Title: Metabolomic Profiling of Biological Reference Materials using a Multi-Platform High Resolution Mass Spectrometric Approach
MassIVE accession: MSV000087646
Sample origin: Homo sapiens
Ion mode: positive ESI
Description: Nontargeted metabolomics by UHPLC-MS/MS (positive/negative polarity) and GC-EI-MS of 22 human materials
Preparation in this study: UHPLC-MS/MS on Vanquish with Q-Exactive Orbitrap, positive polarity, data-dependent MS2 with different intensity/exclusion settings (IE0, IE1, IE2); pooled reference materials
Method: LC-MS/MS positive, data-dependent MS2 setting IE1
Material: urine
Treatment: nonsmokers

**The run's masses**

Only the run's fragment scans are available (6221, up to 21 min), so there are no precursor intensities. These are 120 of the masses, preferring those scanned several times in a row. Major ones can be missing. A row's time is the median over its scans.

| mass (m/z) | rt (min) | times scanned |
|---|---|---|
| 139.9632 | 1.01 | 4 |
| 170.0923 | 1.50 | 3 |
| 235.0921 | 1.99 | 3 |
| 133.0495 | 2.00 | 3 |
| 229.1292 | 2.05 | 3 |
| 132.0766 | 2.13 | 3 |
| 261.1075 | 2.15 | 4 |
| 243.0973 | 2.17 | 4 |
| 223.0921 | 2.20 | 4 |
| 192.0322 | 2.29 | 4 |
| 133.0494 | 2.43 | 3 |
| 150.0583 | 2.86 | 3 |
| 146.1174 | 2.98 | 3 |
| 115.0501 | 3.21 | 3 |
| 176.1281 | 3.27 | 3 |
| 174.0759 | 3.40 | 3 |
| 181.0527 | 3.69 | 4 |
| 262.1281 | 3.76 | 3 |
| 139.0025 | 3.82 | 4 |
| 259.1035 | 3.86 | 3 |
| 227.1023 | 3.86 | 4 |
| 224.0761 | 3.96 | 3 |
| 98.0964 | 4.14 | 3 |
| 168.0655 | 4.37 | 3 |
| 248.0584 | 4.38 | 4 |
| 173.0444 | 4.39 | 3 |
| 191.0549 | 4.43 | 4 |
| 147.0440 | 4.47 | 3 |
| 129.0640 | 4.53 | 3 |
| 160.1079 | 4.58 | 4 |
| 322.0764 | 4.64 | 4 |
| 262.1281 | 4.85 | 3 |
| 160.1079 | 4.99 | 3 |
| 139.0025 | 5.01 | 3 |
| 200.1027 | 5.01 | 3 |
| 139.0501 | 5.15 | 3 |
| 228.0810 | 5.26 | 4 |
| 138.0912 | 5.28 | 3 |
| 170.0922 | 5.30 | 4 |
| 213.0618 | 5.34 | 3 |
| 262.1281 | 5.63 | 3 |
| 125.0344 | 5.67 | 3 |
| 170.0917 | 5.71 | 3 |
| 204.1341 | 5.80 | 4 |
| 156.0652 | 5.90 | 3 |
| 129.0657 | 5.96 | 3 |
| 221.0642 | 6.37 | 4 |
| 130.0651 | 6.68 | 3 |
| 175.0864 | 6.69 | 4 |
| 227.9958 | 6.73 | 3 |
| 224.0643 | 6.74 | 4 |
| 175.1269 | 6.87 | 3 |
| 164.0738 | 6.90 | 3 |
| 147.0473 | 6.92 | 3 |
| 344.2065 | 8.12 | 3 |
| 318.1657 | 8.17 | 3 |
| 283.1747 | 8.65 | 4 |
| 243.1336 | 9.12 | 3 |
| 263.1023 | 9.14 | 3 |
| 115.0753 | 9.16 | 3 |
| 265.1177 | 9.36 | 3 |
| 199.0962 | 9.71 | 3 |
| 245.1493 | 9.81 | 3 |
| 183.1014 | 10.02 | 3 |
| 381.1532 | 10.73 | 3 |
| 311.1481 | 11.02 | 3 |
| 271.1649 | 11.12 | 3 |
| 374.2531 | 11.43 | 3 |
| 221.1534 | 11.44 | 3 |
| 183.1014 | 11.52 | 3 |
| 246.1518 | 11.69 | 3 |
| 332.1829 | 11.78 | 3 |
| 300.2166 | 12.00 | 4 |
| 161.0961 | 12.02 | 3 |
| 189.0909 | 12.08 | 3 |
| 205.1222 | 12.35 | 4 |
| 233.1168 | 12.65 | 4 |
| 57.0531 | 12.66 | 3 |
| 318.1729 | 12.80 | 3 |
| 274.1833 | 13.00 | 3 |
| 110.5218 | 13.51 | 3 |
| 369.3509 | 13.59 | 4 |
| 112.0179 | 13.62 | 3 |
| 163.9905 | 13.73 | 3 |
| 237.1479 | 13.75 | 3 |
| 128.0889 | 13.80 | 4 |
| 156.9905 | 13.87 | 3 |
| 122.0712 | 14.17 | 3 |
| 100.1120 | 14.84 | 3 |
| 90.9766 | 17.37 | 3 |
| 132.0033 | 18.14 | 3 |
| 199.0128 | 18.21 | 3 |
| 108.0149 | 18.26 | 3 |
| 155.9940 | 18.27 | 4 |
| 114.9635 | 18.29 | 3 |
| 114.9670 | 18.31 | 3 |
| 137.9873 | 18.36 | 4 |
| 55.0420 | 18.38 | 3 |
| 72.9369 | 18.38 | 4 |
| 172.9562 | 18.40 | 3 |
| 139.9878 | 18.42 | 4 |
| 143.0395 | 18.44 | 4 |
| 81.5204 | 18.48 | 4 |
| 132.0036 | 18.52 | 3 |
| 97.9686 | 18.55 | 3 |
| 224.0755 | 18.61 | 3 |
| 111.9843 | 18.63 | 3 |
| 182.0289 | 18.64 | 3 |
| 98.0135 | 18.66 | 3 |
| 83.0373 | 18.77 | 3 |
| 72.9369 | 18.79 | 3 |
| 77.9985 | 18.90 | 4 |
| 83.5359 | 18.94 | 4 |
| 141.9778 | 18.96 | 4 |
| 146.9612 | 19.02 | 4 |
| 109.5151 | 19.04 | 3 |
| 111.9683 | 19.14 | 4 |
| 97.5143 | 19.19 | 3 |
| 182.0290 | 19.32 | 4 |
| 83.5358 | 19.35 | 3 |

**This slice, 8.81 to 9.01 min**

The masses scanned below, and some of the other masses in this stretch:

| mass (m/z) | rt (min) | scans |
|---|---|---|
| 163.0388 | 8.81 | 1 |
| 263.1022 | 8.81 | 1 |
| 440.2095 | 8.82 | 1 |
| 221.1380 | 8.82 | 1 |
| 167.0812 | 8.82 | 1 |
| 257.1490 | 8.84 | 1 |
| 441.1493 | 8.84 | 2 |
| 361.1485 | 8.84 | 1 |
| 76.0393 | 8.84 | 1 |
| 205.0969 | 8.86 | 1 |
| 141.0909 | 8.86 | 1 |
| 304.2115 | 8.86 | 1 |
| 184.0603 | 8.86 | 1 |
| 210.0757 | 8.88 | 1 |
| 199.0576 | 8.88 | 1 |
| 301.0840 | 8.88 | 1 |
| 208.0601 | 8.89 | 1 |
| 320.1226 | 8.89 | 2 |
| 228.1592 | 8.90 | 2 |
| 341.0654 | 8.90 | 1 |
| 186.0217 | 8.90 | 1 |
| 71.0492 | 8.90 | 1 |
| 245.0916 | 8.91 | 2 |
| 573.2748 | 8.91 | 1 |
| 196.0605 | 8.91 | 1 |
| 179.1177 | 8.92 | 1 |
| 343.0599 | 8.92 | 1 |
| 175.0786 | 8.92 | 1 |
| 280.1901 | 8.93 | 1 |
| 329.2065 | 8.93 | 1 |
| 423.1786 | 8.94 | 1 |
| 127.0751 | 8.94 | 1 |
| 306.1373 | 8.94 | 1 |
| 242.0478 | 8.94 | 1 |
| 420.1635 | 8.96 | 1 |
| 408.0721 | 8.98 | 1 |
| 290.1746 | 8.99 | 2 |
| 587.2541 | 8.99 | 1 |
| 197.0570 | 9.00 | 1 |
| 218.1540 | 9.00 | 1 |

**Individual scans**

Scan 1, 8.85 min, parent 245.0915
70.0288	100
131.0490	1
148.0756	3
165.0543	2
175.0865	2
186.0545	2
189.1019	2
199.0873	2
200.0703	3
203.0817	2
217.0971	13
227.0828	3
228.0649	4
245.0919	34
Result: Composition C13H13N2O3+; not identified further.
Fragment ions:
245.0919 = precursor
228.0649 = C13H10NO3+ loss of NH3
217.0971 = C12H13N2O2+ loss of CO
70.0288 = C3H4NO+ loss of C10H9NO2

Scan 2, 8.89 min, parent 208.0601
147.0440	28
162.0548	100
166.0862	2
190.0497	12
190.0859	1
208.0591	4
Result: Composition C10H10NO4+; not identified further.
Fragment ions:
208.0591 = precursor
190.0497 = C10H8NO3+ loss of H2O
162.0548 = C9H8NO2+ loss of CH2O2
147.0440 = C9H7O2+ loss of CH3NO2
Candidates for C10H9NO4 [M+H]+, with the chance of each:
6,8-dihydroxy-3,4-dihydroisoquinoline-3-carboxylic acid, O=C(O)C1Cc2cc(O)cc(O)c2C=N1 (0.09)
2-methyl-5,6-dioxo-1,3-dihydroindole-2-carboxylic acid, CC1(C(=O)O)CC2=CC(=O)C(=O)C=C2N1 (0.05)
JS-1, O=C(O)C1Cc2cc(O)c(O)cc2C=N1 (0.03)
none of these (0.83)

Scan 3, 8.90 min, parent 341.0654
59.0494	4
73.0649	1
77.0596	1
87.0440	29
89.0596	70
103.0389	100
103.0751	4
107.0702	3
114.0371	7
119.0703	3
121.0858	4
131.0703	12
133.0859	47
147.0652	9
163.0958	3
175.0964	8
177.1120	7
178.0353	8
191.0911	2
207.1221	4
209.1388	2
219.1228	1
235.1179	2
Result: Fragments with one fitting formula: 147.0652 C6H11O4+, 133.0859 C6H13O3+, 131.0703 C6H11O3+, 103.0389 C4H7O3+, 89.0596 C4H9O2+, 87.0440 C4H7O2+. Formula candidates: C10H17N2O9S+ 0.08. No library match.

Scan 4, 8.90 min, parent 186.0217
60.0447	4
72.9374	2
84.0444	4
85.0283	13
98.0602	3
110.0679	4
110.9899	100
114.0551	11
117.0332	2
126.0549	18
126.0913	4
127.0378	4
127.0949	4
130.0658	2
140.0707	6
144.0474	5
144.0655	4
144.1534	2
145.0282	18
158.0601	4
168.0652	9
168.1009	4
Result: C7H8NO3S+; most likely C7H7NO3S as [M+H]+. No structure assigned.
Fragment ions:
126.0549 = C6H8NO2+ loss of COS
114.0551 = C5H8NO2+ loss of C2OS
110.9899 = C5H3OS+ loss of C2H5NO2
85.0283 = C4H5O2+ loss of C3H3NOS
84.0444 = C4H6NO+ loss of C3H2O2S

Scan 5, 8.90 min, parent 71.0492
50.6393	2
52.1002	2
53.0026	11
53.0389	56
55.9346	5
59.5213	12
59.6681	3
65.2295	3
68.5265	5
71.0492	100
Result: C4H7O+; most likely C4H6O as [M+H]+. No structure assigned.
Fragment ions:
71.0492 = precursor
53.0389 = C4H5+ loss of H2O
Candidates for C4H6O [M+H]+, with the chance of each:
Methyl vinyl ketone, C=CC(C)=O (0.08)
Methacrolein, C=C(C)C=O (0.06)
none of these (0.86)

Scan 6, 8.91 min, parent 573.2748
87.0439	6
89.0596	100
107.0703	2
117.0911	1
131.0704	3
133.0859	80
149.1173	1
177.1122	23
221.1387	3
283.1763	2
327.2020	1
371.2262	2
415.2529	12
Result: Formula only (level 4): C24H44O15, [M+H]+.
Fragment ions:
415.2529 = C18H39O10+ loss of C6H6O5
177.1122 = C8H17O4+
133.0859 = C6H13O3+
89.0596 = C4H9O2+
87.0439 = C4H7O2+

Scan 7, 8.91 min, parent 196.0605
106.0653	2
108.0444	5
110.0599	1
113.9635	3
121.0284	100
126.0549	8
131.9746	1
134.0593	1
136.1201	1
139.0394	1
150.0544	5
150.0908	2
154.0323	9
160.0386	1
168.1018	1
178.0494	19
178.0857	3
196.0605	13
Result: Ion formula probably C9H10NO4+. A better scan would help confirm this.
Fragment ions:
196.0605 = precursor
178.0494 = C9H8NO3+ loss of H2O
150.0544 = C8H8NO2+ loss of CH2O2
126.0549 = C6H8NO2+ loss of C3H2O2
121.0284 = C7H5O2+ loss of C2H5NO2
108.0444 = C6H6NO+ loss of C3H4O3

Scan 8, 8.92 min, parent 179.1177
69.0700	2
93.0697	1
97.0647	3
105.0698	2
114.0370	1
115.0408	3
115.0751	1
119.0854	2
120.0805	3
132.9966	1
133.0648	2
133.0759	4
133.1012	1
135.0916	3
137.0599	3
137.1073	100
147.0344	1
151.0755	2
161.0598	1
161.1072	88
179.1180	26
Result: Composition C10H15N2O+; not identified further. Class: Benzene and substituted derivatives.
Fragment ions:
179.1180 = precursor
161.1072 = C10H13N2+ loss of H2O
137.1073 = C8H13N2+ loss of C2H2O

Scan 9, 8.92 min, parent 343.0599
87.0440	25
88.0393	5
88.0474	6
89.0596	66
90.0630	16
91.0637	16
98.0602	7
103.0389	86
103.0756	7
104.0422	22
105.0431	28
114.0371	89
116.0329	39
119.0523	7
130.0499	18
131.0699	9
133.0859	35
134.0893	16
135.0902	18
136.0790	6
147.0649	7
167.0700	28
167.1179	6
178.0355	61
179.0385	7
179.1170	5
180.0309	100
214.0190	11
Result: Fragments with one fitting formula: 133.0859 C6H13O3+, 131.0699 C6H11O3+, 130.0499 C5H8NO3+, 103.0756 C5H11O2+, 103.0389 C4H7O3+, 98.0602 C5H8NO+, 89.0596 C4H9O2+, 87.0440 C4H7O2+. No confident formula. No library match.

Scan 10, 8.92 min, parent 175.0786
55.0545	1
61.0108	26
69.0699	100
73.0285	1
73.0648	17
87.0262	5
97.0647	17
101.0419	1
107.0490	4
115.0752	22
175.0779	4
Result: Composition C8H15O2S+; not identified further.
Fragment ions:
175.0779 = precursor
115.0752 = C6H11O2+ loss of C2H4S
107.0490 = C7H7O+
97.0647 = C6H9O+ loss of C2H6OS
87.0262 = C4H7S+ loss of C4H8O2
73.0648 = C4H9O+ loss of C4H6OS
69.0699 = C5H9+ loss of C3H6O2S
61.0108 = C2H5S+ loss of C6H10O2

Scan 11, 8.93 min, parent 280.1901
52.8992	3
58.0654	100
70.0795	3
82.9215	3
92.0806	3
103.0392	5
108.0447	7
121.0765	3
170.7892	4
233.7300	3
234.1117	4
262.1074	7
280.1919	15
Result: Formula candidates: C16H26NO3+ 0.71. If right, neutral C16H25NO3, [M+H]+. Under C16H26NO3+: peaks explained: 108.0447 C6H6NO+, 103.0392 C4H7O3+, 58.0654 C3H8N+. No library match.

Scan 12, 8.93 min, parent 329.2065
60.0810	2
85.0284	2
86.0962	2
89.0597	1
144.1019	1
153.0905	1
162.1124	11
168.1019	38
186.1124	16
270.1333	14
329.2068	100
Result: Ion formula probably C16H29N2O5+.
Fragment ions:
329.2068 = precursor
270.1333 = C13H20NO5+ loss of C3H9N
186.1124 = C9H16NO3+ loss of C7H13NO2
168.1019 = C9H14NO2+ loss of C7H15NO3
162.1124 = C7H16NO3+ loss of C9H13NO2
60.0810 = C3H10N+
Candidates for C16H28N2O5 [M+H]+, with the chance of each:
C[N+](C)(C)CC(CC(=O)[O-])OC(=O)CCC(=O)N1CCCCC1 (in silico) (0.14)
none of these (0.86)

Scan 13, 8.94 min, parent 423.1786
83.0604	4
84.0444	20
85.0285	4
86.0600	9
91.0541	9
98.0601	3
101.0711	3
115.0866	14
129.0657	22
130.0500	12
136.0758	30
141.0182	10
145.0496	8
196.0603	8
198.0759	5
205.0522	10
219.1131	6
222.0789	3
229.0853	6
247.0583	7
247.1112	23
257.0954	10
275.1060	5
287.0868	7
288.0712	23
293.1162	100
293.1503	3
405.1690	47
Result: Mass differences fit H2O to 405.1690. Formula candidates: C17H31N2O8S+ 0.78; C24H24N4NaO2+ 0.10; C20H28ClN4O4+ 0.09. If right, neutral C17H30N2O8S, [M+H]+. Under C17H31N2O8S+: assigned product ions: 405.1690 C17H29N2O7S+, 293.1162 C11H21N2O5S+, 288.0712 C11H14NO8+, 287.0868 C11H15N2O7+, 275.1060 C11H19N2O4S+, 257.0954 C11H17N2O3S+, 247.1112 C10H19N2O3S+, 219.1131 C12H15N2O2+, 198.0759 C9H12NO4+, 196.0603 C9H10NO4+, 145.0496 C6H9O4+, 141.0182 C6H5O4+, 136.0758 C8H10NO+, 130.0500 C5H8NO3+, 129.0657 C5H9N2O2+, 115.0866 C5H11N2O+, 91.0541 C7H7+, 86.0600 C4H8NO+, 84.0444 C4H6NO+. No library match.

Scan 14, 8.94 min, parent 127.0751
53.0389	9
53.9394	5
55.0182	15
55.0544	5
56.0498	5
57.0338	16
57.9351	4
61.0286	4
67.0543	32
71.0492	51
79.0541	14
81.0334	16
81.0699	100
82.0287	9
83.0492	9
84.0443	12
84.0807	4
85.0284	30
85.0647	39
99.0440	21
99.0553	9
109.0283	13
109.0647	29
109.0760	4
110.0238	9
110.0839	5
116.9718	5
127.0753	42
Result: C7H11O2+; most likely C7H10O2 as [M+H]+. No structure assigned.
Fragment ions:
127.0753 = precursor
109.0647 = C7H9O+ loss of H2O
99.0440 = C5H7O2+ loss of C2H4
85.0647 = C5H9O+ loss of C2H2O
85.0284 = C4H5O2+ loss of C3H6
83.0492 = C5H7O+ loss of C2H4O
81.0699 = C6H9+ loss of CH2O2
81.0334 = C5H5O+ loss of C2H6O
79.0541 = C6H7+ loss of CH4O2
71.0492 = C4H7O+ loss of C3H4O
67.0543 = C5H7+ loss of C2H4O2
61.0286 = C2H5O2+ loss of C5H6
57.0338 = C3H5O+ loss of C4H6O
55.0544 = C4H7+ loss of C3H4O2
55.0182 = C3H3O+ loss of C4H8O
53.0389 = C4H5+ loss of C3H6O2

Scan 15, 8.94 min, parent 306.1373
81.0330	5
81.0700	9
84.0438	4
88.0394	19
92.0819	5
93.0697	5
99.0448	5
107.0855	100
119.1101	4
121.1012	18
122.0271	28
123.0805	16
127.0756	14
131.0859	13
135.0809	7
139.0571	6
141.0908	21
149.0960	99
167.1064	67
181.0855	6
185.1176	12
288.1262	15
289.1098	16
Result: C13H24NO5S+; most likely C13H23NO5S as [M+H]+. No structure assigned. Class: Carboxylic acids and derivatives.
Fragment ions:
289.1098 = C13H21O5S+ loss of NH3
288.1262 = C13H22NO4S+ loss of H2O
185.1176 = C10H17O3+ loss of C3H7NO2S
181.0855 = C10H13O3+
167.1064 = C10H15O2+ loss of C3H9NO3S
149.0960 = C10H13O+
141.0908 = C8H13O2+ loss of C5H11NO3S
139.0571 = C8H11S+ loss of C5H13NO5
135.0809 = C9H11O+
131.0859 = C10H11+
127.0756 = C7H11O2+ loss of C6H13NO3S
123.0805 = C8H11O+ loss of C5H13NO4S
122.0271 = C3H8NO2S+ loss of C10H16O3
121.1012 = C9H13+ loss of C4H11NO5S
107.0855 = C8H11+ loss of C5H13NO5S
99.0448 = C5H7O2+
93.0697 = C7H9+
88.0394 = C3H6NO2+
84.0438 = C4H6NO+
81.0700 = C6H9+
81.0330 = C5H5O+

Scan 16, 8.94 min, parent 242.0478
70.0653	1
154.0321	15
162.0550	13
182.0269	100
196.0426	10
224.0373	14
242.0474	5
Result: Composition C10H12NO4S+; not identified further.
Fragment ions:
242.0474 = precursor
224.0373 = C10H10NO3S+ loss of H2O
196.0426 = C9H10NO2S+ loss of CH2O2
182.0269 = C8H8NO2S+ loss of C2H4O2
162.0550 = C9H8NO2+ loss of CH4O2S
154.0321 = C7H8NOS+ loss of C3H4O3

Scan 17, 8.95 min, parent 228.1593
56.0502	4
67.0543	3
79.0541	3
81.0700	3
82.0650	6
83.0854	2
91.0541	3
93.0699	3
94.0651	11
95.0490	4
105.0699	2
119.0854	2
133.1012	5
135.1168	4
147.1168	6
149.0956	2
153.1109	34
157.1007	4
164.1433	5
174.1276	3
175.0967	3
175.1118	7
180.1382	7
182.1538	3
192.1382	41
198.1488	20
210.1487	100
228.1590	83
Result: Composition C12H22NO3+; not identified further.
Fragment ions:
228.1590 = precursor
210.1487 = C12H20NO2+ loss of H2O
198.1488 = C11H20NO2+ loss of CH2O
192.1382 = C12H18NO+ loss of 2 H2O
180.1382 = C11H18NO+ loss of CH4O2
175.1118 = C12H15O+ loss of 2 H2O + NH3
164.1433 = C11H18N+ loss of CH2O2 + H2O
157.1007 = C12H13+
147.1168 = C11H15+
133.1012 = C10H13+
94.0651 = C6H8N+ loss of C6H14O3
82.0650 = C5H8N+ loss of C7H14O3
56.0502 = C3H6N+ loss of C9H16O3

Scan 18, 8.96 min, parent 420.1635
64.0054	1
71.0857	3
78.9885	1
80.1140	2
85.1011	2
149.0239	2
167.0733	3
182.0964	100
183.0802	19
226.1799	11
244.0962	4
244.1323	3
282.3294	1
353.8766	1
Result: Formula candidates: C21H26NO8+ 0.17. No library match.

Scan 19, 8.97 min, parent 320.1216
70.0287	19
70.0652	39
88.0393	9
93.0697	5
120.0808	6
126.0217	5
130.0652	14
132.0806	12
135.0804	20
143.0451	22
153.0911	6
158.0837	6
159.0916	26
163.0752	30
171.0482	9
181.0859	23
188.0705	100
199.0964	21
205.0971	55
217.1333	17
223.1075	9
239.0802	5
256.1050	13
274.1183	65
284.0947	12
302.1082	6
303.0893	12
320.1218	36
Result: Mass differences fit CH2O2 + H2O to 256.1050. Fragments with one fitting formula: 159.0916 C10H11N2+, 153.0911 C9H13O2+, 143.0451 C5H7N2O3+, 135.0804 C9H11O+, 132.0806 C9H10N+, 130.0652 C9H8N+, 120.0808 C8H10N+, 88.0393 C3H6NO2+, 70.0652 C4H8N+, 70.0287 C3H4NO+. No confident formula. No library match.

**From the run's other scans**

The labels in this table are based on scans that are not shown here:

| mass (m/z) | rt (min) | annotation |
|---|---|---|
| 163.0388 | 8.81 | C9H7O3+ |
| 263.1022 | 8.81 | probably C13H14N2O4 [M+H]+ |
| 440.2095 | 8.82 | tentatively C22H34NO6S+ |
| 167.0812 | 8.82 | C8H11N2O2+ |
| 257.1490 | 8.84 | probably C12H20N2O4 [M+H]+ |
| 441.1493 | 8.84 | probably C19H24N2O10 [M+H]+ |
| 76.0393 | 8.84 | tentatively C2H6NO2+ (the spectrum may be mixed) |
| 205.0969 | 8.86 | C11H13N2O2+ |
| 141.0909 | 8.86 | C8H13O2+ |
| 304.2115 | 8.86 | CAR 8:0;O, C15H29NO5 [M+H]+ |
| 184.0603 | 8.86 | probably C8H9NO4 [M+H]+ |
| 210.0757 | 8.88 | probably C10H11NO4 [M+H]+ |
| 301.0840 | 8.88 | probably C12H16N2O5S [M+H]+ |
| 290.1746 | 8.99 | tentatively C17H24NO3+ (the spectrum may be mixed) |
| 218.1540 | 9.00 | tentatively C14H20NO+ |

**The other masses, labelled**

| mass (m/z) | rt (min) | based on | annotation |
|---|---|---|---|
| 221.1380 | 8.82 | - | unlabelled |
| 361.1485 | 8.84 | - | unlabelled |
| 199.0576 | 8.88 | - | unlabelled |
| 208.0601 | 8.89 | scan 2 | C10H10NO4+ |
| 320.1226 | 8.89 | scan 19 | unlabelled |
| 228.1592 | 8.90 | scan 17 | C12H22NO3+ |
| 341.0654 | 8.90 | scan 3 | unlabelled |
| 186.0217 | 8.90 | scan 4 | probably C7H7NO3S [M+H]+ |
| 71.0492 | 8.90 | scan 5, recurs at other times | probably C4H6O [M+H]+ (perhaps background, or a peak's tail) |
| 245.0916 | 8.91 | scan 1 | C13H13N2O3+ |
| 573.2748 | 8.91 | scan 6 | probably C24H44O15 [M+H]+ |
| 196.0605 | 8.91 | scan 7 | tentatively C9H10NO4+ |
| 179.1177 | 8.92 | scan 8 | C10H15N2O+ |
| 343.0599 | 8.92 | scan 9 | unlabelled |
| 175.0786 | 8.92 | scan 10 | C8H15O2S+ |
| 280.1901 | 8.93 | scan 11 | unlabelled |
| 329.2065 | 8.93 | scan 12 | tentatively C16H29N2O5+ |
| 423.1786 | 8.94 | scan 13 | unlabelled |
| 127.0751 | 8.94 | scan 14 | probably C7H10O2 [M+H]+ |
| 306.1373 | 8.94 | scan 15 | probably C13H23NO5S [M+H]+ |
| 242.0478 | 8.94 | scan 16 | C10H12NO4S+ |
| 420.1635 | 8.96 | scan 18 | unlabelled |
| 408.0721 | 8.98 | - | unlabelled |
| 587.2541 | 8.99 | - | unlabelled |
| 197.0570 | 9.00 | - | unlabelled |